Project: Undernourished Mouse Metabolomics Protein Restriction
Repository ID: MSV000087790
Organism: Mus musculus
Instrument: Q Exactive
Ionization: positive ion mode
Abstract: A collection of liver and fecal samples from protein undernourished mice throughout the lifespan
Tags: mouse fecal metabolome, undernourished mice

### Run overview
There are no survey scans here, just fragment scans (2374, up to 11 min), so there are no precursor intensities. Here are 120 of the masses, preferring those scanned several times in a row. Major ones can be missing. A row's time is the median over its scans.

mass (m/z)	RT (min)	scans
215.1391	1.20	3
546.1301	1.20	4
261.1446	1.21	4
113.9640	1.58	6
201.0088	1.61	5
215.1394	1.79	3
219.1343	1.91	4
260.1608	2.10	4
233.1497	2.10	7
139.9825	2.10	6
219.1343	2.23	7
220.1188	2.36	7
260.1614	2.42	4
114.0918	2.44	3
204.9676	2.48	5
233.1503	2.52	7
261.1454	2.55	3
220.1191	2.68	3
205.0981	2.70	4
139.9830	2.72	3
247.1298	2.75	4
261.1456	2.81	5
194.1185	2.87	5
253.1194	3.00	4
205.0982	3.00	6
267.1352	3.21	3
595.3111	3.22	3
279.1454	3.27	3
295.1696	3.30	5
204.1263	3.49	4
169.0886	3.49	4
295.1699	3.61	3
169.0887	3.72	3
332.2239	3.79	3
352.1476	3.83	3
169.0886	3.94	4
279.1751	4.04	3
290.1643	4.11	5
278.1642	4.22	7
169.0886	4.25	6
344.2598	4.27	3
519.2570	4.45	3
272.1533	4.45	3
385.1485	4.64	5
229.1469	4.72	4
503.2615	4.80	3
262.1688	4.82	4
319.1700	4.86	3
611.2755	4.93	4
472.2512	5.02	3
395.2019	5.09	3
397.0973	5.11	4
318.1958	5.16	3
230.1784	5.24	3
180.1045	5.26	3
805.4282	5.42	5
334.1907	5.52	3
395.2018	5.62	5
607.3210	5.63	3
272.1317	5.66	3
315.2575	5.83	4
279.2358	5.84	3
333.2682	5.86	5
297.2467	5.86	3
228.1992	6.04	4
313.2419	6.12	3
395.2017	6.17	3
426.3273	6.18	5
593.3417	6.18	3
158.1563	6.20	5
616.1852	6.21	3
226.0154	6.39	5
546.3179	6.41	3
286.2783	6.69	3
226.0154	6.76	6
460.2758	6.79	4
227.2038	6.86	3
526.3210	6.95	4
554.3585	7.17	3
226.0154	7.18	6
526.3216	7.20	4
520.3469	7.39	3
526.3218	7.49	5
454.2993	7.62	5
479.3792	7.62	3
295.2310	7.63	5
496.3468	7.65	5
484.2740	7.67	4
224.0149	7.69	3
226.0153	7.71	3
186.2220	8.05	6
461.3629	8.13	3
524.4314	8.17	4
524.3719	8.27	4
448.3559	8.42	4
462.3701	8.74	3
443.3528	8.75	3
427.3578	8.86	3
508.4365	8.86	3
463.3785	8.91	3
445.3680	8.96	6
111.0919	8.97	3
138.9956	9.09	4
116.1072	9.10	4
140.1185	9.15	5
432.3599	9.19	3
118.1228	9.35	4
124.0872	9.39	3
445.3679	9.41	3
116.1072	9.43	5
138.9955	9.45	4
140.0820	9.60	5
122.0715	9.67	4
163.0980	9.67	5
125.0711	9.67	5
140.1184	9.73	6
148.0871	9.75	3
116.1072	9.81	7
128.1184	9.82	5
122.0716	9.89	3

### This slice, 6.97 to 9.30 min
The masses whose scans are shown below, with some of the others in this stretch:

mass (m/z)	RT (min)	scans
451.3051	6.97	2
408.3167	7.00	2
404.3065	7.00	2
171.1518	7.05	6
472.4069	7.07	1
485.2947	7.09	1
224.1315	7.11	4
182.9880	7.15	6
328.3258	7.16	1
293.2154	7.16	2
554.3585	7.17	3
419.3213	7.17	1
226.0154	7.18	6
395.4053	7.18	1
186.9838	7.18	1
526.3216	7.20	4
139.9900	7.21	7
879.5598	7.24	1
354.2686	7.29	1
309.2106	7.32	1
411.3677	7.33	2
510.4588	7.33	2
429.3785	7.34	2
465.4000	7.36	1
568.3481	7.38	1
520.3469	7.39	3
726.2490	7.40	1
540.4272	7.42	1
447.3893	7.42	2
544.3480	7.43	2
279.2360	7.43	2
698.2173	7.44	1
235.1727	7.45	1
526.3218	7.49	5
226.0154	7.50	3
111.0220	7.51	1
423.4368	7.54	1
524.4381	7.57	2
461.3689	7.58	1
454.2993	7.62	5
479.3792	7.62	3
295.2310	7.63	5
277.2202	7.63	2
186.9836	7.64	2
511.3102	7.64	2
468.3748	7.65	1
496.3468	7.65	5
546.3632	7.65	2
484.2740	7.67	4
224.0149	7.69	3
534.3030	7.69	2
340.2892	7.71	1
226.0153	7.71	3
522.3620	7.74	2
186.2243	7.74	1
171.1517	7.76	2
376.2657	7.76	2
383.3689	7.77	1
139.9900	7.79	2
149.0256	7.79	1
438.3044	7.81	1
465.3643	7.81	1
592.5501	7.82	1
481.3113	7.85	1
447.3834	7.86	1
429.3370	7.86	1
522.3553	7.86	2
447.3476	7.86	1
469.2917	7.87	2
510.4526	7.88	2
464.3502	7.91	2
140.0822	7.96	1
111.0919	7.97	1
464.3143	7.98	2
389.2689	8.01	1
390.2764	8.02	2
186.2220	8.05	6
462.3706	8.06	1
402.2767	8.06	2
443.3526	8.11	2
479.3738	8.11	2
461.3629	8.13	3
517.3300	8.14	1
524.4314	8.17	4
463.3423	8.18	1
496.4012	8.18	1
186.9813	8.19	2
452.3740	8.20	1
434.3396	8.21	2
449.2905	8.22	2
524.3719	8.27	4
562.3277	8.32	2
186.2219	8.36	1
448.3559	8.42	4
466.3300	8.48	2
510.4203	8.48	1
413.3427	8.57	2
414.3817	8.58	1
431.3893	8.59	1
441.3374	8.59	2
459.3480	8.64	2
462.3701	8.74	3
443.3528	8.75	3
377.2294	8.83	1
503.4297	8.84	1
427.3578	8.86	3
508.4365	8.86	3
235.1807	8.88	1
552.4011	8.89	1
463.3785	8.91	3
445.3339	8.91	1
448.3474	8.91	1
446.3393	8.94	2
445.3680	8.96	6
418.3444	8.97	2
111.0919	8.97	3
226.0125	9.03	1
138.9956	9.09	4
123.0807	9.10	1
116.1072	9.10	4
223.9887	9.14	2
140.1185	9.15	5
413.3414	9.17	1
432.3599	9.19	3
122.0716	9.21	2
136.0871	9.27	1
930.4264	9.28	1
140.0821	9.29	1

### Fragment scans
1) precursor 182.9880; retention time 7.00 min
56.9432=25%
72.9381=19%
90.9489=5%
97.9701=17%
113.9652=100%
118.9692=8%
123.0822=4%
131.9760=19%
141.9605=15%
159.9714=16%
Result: Reads as inorganic or metal-containing ion.

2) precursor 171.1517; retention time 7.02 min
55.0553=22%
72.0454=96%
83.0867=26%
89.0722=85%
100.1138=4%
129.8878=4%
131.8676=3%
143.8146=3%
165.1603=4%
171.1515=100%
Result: Small ions: 83.0867 C6H11+, 72.0454 C3H6NO+, 55.0553 C4H7+.

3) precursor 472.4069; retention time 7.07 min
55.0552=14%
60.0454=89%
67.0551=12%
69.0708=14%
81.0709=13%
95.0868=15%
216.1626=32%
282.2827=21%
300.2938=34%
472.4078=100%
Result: Small ions: 81.0709 C6H9+, 69.0708 C5H9+, 67.0551 C5H7+, 60.0454 C2H6NO+, 55.0552 C4H7+.

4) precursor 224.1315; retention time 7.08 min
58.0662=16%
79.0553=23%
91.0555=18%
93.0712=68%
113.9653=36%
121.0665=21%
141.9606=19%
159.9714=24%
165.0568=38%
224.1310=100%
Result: Precursor loses C3H9N to 165.0568. Small ions: 58.0662 C3H8N+.

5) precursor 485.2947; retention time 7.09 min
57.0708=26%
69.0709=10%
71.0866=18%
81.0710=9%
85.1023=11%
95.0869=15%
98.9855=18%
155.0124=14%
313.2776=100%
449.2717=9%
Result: Small ions: 85.1023 C6H13+, 81.0710 C6H9+, 71.0866 C5H11+, 69.0709 C5H9+, 57.0708 C4H9+.

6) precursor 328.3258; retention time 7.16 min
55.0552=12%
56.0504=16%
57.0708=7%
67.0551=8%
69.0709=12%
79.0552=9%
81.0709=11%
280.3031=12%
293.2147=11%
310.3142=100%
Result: Precursor loses H2O to 310.3142. Small ions: 81.0709 C6H9+, 79.0552 C6H7+, 69.0709 C5H9+, 67.0551 C5H7+, 57.0708 C4H9+, 56.0504 C3H6N+, 55.0552 C4H7+.

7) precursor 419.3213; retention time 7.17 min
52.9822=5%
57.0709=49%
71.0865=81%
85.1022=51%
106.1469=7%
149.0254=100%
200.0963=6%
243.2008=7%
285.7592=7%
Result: Small ions: 85.1022 C6H13+, 71.0865 C5H11+, 57.0709 C4H9+.

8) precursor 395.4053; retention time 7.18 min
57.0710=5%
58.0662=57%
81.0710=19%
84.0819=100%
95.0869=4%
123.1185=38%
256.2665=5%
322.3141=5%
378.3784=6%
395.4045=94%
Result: Small ions: 84.0819 C5H10N+, 81.0710 C6H9+, 58.0662 C3H8N+, 57.0710 C4H9+. Often a marker: 84.0819 (lysine or pipecolate immonium); isomers are possible.

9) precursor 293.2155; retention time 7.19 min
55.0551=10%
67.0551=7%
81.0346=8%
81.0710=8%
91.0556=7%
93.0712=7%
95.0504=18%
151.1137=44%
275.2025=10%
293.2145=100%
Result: Small ions: 81.0710 C6H9+, 81.0346 C5H5O+, 67.0551 C5H7+, 55.0551 C4H7+.

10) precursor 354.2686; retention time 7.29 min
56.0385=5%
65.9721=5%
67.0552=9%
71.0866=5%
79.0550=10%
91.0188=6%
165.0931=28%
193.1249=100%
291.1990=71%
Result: Small ions: 79.0550 C6H7+, 71.0866 C5H11+, 67.0552 C5H7+.

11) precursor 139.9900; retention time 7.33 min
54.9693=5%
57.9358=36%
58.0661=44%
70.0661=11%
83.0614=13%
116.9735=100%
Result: Reads as inorganic or metal-containing ion. A better scan would help confirm this.

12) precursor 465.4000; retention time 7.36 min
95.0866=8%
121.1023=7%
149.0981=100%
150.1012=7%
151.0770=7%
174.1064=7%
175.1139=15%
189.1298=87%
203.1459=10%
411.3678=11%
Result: Precursor loses 3 H2O to 411.3678. Small ions: 121.1023 C9H13+, 95.0866 C7H11+.

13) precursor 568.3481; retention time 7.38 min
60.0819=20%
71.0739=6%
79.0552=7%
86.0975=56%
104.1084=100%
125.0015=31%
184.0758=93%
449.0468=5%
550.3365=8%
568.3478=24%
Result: Small ions: 86.0975 C5H12N+, 79.0552 C6H7+, 60.0819 C3H10N+.

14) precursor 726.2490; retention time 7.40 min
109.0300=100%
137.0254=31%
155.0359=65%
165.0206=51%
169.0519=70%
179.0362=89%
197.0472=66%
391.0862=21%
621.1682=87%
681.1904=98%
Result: Precursor loses C2H7N to 681.1904.

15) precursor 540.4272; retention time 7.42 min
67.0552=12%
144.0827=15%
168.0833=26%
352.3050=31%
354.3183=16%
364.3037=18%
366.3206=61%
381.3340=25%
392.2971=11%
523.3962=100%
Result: Best ion formula, uncertain: C31H58NO6+. A better scan would help confirm this.

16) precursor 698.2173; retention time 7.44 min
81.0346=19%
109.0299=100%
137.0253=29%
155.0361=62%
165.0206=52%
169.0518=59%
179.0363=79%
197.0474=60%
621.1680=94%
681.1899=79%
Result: Precursor loses NH3 to 681.1899. Small ions: 81.0346 C5H5O+.

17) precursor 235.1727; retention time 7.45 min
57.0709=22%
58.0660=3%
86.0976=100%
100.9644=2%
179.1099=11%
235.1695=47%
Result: Precursor loses C4H8 to 179.1099. Small ions: 57.0709 C4H9+.

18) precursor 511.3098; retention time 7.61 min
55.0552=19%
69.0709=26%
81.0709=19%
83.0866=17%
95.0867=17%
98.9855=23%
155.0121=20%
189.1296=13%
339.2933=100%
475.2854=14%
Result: Small ions: 95.0867 C7H11+, 83.0866 C6H11+, 81.0709 C6H9+, 69.0709 C5H9+, 55.0552 C4H7+.

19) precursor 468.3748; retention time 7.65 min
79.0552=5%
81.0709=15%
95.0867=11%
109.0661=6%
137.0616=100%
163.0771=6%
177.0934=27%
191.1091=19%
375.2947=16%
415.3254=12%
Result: Small ions: 95.0867 C7H11+, 81.0709 C6H9+, 79.0552 C6H7+.

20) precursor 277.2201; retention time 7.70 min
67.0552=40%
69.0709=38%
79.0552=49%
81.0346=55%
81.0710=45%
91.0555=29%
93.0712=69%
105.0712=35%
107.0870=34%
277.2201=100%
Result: Small ions: 69.0709 C5H9+, 67.0552 C5H7+.

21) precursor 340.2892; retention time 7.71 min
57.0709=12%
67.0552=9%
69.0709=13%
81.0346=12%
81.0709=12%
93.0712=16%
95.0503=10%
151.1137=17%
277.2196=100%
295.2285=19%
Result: Small ions: 95.0503 C6H7O+, 81.0709 C6H9+, 81.0346 C5H5O+, 69.0709 C5H9+, 67.0552 C5H7+, 57.0709 C4H9+.

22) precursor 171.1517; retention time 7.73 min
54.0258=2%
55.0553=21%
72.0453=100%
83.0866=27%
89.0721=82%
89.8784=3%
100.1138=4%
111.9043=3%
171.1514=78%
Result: Small ions: 89.0721 C3H9N2O+, 83.0866 C6H11+, 72.0453 C3H6NO+, 55.0553 C4H7+.

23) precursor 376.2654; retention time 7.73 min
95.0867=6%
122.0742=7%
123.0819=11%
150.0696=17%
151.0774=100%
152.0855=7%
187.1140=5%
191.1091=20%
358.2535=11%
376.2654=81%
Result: Precursor loses H2O to 358.2535. Small ions: 95.0867 C7H11+.

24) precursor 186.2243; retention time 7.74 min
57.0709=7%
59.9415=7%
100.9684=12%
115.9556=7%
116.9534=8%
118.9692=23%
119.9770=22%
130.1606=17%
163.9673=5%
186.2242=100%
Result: Precursor loses C4H8 to 130.1606. Small ions: 57.0709 C4H9+.

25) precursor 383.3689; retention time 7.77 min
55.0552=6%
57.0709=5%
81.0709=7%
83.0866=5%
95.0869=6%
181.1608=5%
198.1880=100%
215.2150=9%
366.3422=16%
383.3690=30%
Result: Ion formula C28H47+; adduct and structure open. A better scan would help confirm this. Some main peaks are unassigned, so the spectrum may be mixed.

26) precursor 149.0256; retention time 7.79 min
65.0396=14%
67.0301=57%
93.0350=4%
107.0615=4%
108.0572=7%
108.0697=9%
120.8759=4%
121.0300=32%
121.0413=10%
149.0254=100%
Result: Precursor loses CO to 121.0300.

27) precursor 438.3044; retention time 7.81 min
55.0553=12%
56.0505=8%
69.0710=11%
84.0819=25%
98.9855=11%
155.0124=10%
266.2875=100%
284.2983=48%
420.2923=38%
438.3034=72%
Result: Precursor loses H2O to 420.2923. Small ions: 84.0819 C5H10N+, 69.0710 C5H9+, 56.0505 C3H6N+, 55.0553 C4H7+. Often a marker: 84.0819 (lysine or pipecolate immonium); isomers are possible.

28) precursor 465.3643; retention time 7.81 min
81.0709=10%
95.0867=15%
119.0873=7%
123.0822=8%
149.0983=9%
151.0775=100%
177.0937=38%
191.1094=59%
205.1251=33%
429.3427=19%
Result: Precursor loses 2 H2O to 429.3427. Small ions: 95.0867 C7H11+, 81.0709 C6H9+.

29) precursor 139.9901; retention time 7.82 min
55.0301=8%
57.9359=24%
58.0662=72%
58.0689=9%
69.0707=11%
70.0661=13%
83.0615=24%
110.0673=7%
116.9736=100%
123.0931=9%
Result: Reads as inorganic or metal-containing ion. A better scan would help confirm this.

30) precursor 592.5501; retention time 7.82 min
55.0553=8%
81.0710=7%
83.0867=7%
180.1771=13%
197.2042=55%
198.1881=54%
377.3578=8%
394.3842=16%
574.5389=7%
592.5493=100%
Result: Precursor loses H2O to 574.5389. Small ions: 83.0867 C6H11+, 81.0710 C6H9+, 55.0553 C4H7+.

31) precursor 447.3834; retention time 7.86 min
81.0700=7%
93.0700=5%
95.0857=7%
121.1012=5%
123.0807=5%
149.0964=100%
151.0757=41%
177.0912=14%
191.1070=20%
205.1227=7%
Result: Likely formula C29H50O3 ([M+H]+, ion C29H51O3+). Likely class: Prenol lipids.
Peaks: m/z 81.0700 C6H9+ | m/z 93.0700 C7H9+ | m/z 95.0857 C7H11+ | m/z 121.1012 C9H13+ | m/z 123.0807 C8H11O+ | m/z 149.0964 C10H13O+ | m/z 151.0757 C9H11O2+ | m/z 177.0912 C11H13O2+ | m/z 191.1070 C12H15O2+ | m/z 205.1227 C13H17O2+

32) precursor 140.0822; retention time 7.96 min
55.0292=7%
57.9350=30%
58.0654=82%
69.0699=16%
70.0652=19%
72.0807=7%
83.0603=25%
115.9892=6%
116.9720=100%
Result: Likely formula C6H9N3O ([M+H]+, ion C6H10N3O+).
Peaks: m/z 55.0292 C2H3N2+ loss of C4H7NO | m/z 58.0654 C3H8N+ loss of C3H2N2O | m/z 69.0699 C5H9+ loss of CHN3O | m/z 70.0652 C4H8N+ loss of C2H2N2O | m/z 72.0807 C4H10N+ loss of C2N2O | m/z 83.0603 C4H7N2+ loss of C2H3NO

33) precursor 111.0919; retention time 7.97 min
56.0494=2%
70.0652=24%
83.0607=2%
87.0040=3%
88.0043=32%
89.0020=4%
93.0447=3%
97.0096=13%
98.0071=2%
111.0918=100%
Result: Ion formula C6H11N2+; adduct and structure open. May be an in-source fragment.

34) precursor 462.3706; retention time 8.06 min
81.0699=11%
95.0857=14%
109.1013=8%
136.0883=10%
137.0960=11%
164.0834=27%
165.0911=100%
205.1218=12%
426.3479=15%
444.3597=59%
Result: Best ion formula, uncertain: C25H53NO4P+. This ion alone may not settle the call.
Peaks: m/z 81.0699 C6H9+ | m/z 95.0857 C7H11+ | m/z 109.1013 C8H13+ | m/z 137.0960 C9H13O+ | m/z 444.3597 C25H51NO3P+ loss of H2O

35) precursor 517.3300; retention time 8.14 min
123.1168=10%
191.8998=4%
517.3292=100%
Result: Likely formula C29H50O5 ([M+K]+, ion C29H50KO5+). Likely class: Prenol lipids. This ion alone may not settle the call.
Peaks: m/z 123.1168 C9H15+ | m/z 517.3292 C29H50KO5+ precursor

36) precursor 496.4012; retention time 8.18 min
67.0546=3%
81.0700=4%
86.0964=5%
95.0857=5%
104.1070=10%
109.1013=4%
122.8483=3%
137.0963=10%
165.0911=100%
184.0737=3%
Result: Appears at about the same time as scan 35, and together they fit one molecule, C29H50O5, as [M+K]+ there and [M+NH4]+ here. That would make the ion C29H54NO5+.
Peaks: m/z 81.0700 C6H9+ | m/z 95.0857 C7H11+ | m/z 137.0963 C9H13O+ | m/z 165.0911 C10H13O2+
Ranked candidates for C29H50O5 [M+NH4]+: Cc1c(C)c2c(c(C)c1O)CCC(C)(CCCC(C)CCCC(C)(O)CCC(O)C(C)(C)O)O2, p=28% | Cc1c(C)c2c(c(C)c1O)CCC(C)(CCCC(CO)CCCC(CO)CCCC(C)CO)O2, p=6% | CCC(O)C(O)CCC(C)(O)CCCC(C)CCCC1(C)CCc2c(C)c(O)c(C)c(C)c2O1, p=5% | none of these, p=61%

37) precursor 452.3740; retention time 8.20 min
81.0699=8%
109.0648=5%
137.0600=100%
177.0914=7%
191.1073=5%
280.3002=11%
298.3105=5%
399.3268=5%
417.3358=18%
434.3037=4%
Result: Best ion formula, uncertain: C27H50NO4+.
Peaks: m/z 81.0699 C6H9+ | m/z 109.0648 C7H9O+ | m/z 137.0600 C8H9O2+ | m/z 177.0914 C11H13O2+ | m/z 191.1073 C12H15O2+ | m/z 280.3002 C19H38N+ loss of C8H12O4 | m/z 298.3105 C19H40NO+ loss of C8H10O3 | m/z 399.3268 C27H43O2+ loss of 2 H2O + NH3 | m/z 417.3358 C27H45O3+ loss of H2O + NH3

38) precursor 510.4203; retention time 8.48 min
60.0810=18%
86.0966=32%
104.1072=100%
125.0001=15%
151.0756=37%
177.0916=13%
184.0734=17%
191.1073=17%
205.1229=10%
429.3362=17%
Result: Small ions: 104.1072 C5H14NO+, 86.0966 C5H12N+, 60.0810 C3H10N+. Often a marker: 104.1072 (choline); isomers are possible.

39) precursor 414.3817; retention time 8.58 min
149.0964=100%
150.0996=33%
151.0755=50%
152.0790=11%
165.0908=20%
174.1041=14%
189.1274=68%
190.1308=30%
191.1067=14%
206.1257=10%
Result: [M+H-H2O]+ of C29H50O2; probably alpha-Tocopherol, Cc1c(C)c2c(c(C)c1O)CCC(C)(CCCC(C)CCCC(C)CCCC(C)C)O2 or a near isomer. What was isolated is the M+1 isotope of that ion.

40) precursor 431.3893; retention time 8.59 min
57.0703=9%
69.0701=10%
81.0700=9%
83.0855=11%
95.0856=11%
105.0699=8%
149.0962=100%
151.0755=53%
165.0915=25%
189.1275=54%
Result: [M+H]+ of C29H50O2; probably alpha-Tocopherol, Cc1c(C)c2c(c(C)c1O)CCC(C)(CCCC(C)CCCC(C)CCCC(C)C)O2 or a near isomer.
Peaks: m/z 57.0703 C4H9+ | m/z 69.0701 C5H9+ | m/z 81.0700 C6H9+ | m/z 83.0855 C6H11+ | m/z 95.0856 C7H11+ | m/z 105.0699 C8H9+ | m/z 149.0962 C10H13O+ | m/z 151.0755 C9H11O2+ | m/z 165.0915 C10H13O2+ | m/z 189.1275 C13H17O+
Ranked candidates for C29H50O2 [M+H]+: alpha-Tocopherol, Cc1c(C)c2c(c(C)c1O)CCC(C)(CCCC(C)CCCC(C)CCCC(C)C)O2, p=24% | CCc1c(O)cc(C)c2c1CCC(C)(CCCC(C)CCCC(C)CCCC(C)C)O2, p=8% | 2-hexadecyl-2,5,7,8-tetramethyl-3,4-dihydrochromen-6-ol, CCCCCCCCCCCCCCCCC1(C)CCc2c(C)c(O)c(C)c(C)c2O1, p=8% | CCC(CCCC(C)CCCC(C)C)CCC1(C)CCc2c(C)c(O)c(C)c(C)c2O1, p=6% | none of these, p=54%

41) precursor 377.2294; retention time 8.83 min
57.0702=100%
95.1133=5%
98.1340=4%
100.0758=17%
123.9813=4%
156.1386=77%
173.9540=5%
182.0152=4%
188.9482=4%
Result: Tentative formulas, best first: C17H33N2O7+ 0.19. Small ions: 57.0702 C4H9+.

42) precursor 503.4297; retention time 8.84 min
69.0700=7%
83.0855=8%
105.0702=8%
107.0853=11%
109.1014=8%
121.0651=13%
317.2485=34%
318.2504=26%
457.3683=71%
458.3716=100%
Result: Best ion formula, uncertain: C32H56NO3+. What was isolated is the M+1 isotope of that ion.

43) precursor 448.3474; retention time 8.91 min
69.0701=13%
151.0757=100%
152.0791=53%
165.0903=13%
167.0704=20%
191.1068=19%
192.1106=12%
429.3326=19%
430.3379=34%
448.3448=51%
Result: Precursor loses H2O to 430.3379. Small ions: 69.0701 C5H9+.

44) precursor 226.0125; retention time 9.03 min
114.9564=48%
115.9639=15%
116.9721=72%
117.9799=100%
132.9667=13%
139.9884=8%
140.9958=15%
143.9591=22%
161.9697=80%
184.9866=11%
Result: Reads as inorganic or metal-containing ion.

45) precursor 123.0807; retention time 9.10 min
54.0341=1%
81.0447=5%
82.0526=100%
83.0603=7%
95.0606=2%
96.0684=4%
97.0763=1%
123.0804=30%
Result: Best ion formula, uncertain: C8H11O+. A better scan would help confirm this. Some main peaks are unassigned, so the spectrum may be mixed.

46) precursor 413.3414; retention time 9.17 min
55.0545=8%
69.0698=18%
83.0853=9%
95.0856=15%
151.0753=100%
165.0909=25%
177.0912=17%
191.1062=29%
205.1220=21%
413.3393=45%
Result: [M+H]+ of C28H44O2; a weak lead is CC(C)=CCCC(C)CCCC(C)=CCCC1(C)CCc2cc(O)c(C)c(C)c2O1 or something close to it.
Peaks: m/z 55.0545 C4H7+ | m/z 69.0698 C5H9+ | m/z 83.0853 C6H11+ | m/z 95.0856 C7H11+ | m/z 151.0753 C9H11O2+ | m/z 165.0909 C10H13O2+ | m/z 177.0912 C11H13O2+ | m/z 191.1062 C12H15O2+ | m/z 205.1220 C13H17O2+ | m/z 413.3393 C28H45O2+ precursor
Ranked candidates for C28H44O2 [M+H]+: CC(C)=CCCC(C)CCCC(C)=CCCC1(C)CCc2cc(O)c(C)c(C)c2O1, p=37% | CC(=CCCC1(C)CCc2c(C)c(O)cc(C)c2O1)CCC=C(C)CCCC(C)C, p=20% | C=CC(C(C)CCC=C(C)CCCC(C)C)C1(C)CCc2c(C)c(O)cc(C)c2O1, p=3% | none of these, p=40%

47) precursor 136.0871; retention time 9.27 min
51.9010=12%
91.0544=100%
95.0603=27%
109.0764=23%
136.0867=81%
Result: Ion formula C7H10N3+; adduct and structure open.

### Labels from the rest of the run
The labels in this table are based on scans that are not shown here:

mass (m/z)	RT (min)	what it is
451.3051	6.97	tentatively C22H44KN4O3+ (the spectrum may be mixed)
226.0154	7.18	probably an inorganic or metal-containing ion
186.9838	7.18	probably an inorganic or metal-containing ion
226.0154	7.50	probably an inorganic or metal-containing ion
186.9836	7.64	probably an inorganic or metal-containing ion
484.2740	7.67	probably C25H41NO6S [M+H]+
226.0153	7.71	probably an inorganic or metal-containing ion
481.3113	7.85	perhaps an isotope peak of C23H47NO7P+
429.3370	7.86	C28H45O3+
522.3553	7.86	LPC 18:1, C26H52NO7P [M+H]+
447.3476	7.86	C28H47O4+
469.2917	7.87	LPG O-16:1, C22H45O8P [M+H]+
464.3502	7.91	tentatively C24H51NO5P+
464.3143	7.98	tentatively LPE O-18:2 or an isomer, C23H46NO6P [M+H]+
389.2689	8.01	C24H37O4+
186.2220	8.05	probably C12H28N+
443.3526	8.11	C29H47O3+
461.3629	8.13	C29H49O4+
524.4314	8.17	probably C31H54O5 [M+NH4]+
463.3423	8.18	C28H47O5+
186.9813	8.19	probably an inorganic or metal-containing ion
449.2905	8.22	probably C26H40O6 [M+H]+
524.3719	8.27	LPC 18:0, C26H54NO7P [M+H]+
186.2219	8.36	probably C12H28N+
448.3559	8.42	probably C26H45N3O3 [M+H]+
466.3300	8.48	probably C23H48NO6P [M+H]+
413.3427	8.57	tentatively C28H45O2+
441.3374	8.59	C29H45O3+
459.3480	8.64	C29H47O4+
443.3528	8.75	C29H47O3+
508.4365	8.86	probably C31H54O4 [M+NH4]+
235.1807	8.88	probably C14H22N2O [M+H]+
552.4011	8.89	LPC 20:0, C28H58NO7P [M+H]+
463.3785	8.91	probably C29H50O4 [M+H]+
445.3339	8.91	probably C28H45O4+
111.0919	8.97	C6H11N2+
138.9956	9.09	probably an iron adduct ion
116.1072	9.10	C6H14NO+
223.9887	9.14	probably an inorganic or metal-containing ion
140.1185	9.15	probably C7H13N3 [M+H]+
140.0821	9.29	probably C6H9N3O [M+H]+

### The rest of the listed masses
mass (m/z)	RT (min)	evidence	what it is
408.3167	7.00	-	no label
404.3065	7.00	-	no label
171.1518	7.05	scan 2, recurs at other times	no label (perhaps background, or a peak's tail)
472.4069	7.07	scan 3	no label
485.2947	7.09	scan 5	no label
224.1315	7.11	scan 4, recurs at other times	no label (perhaps background, or a peak's tail)
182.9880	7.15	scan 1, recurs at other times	probably an inorganic or metal-containing ion (perhaps background, or a peak's tail)
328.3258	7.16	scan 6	no label
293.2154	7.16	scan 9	no label
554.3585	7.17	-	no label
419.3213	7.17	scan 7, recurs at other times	no label (perhaps background, or a peak's tail)
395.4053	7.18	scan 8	no label
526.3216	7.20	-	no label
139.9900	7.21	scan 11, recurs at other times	probably an inorganic or metal-containing ion (perhaps background, or a peak's tail)
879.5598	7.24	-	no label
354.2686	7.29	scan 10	no label
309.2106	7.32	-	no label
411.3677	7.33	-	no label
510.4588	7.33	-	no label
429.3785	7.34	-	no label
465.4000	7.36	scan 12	no label
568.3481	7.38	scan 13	no label
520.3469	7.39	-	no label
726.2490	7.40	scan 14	no label
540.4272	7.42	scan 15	tentatively C31H58NO6+
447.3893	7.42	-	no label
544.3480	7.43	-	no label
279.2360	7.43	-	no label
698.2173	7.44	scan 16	no label
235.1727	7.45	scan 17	no label
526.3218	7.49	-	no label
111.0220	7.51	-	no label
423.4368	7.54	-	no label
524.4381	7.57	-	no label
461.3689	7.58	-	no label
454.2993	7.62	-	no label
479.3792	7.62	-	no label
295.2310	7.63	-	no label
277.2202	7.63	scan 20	no label
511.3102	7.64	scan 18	no label
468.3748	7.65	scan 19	no label
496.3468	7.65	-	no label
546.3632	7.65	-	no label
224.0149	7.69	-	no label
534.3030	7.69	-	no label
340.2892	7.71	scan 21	no label
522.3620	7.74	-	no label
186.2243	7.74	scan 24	no label
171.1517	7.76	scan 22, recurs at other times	no label (perhaps background, or a peak's tail)
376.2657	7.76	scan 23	no label
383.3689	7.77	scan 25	probably C28H47+ (the spectrum may be mixed)
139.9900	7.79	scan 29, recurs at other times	probably an inorganic or metal-containing ion (perhaps background, or a peak's tail)
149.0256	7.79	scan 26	no label
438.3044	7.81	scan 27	no label
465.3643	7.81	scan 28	no label
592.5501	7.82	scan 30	no label
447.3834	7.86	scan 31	probably C29H50O3 [M+H]+
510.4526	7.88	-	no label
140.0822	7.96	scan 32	probably C6H9N3O [M+H]+
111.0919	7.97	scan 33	probably C6H11N2+
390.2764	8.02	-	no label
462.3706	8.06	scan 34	tentatively C25H53NO4P+
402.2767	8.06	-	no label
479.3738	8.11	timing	probably [M+H]+ of the molecule that gives 496.4012 (C29H50O5)
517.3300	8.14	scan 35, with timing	probably [M+K]+ of the molecule that gives 496.4012 (C29H50O5)
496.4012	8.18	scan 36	probably C29H50O5 [M+NH4]+
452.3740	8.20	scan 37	tentatively C27H50NO4+
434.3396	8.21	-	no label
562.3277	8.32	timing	probably [M+K]+ of the molecule that gives 524.3719 (LPC 18:0)
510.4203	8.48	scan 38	no label
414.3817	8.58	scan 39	perhaps an isotope peak of C29H49O+
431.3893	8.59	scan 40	likely alpha-Tocopherol or an isomer, C29H50O2 [M+H]+
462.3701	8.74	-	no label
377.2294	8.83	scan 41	no label
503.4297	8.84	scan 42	perhaps an isotope peak of C32H56NO3+
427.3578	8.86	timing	probably [M+H-2H2O]+ of the molecule that gives 463.3785 (C29H50O4)
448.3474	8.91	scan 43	no label
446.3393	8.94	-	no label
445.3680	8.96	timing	probably [M+H-H2O]+ of the molecule that gives 463.3785 (C29H50O4)
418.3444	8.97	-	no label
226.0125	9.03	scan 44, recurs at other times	probably an inorganic or metal-containing ion (perhaps background, or a peak's tail)
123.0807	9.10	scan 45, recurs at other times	tentatively C8H11O+ (the spectrum may be mixed) (perhaps background, or a peak's tail)
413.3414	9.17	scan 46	tentatively CC(C)=CCCC(C)CCCC(C)=CCCC1(C)CCc2cc(O)c(C)c(C)c2O1 or an isomer, C28H44O2 [M+H]+
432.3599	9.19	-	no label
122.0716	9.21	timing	probably [M+H-H2O]+ of the molecule that gives 140.0821 (C6H9N3O)
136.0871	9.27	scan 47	probably C7H10N3+
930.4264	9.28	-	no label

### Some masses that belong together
- At 8.18 min, 3 masses probably come from one molecule, C29H50O5: 496.4012 [M+NH4]+, 479.3738 [M+H]+ and 517.3300 [M+K]+.
- At 8.27 min, 2 masses probably come from one molecule, LPC 18:0 (C26H54NO7P): 524.3719 [M+H]+ and 562.3277 [M+K]+.
- At 8.91 min, 3 masses probably come from one molecule, C29H50O4: 463.3785 [M+H]+, 445.3680 [M+H-H2O]+ and 427.3578 [M+H-2H2O]+.
- At 9.29 min, 2 masses probably come from one molecule, C6H9N3O: 140.0821 [M+H]+ and 122.0716 [M+H-H2O]+.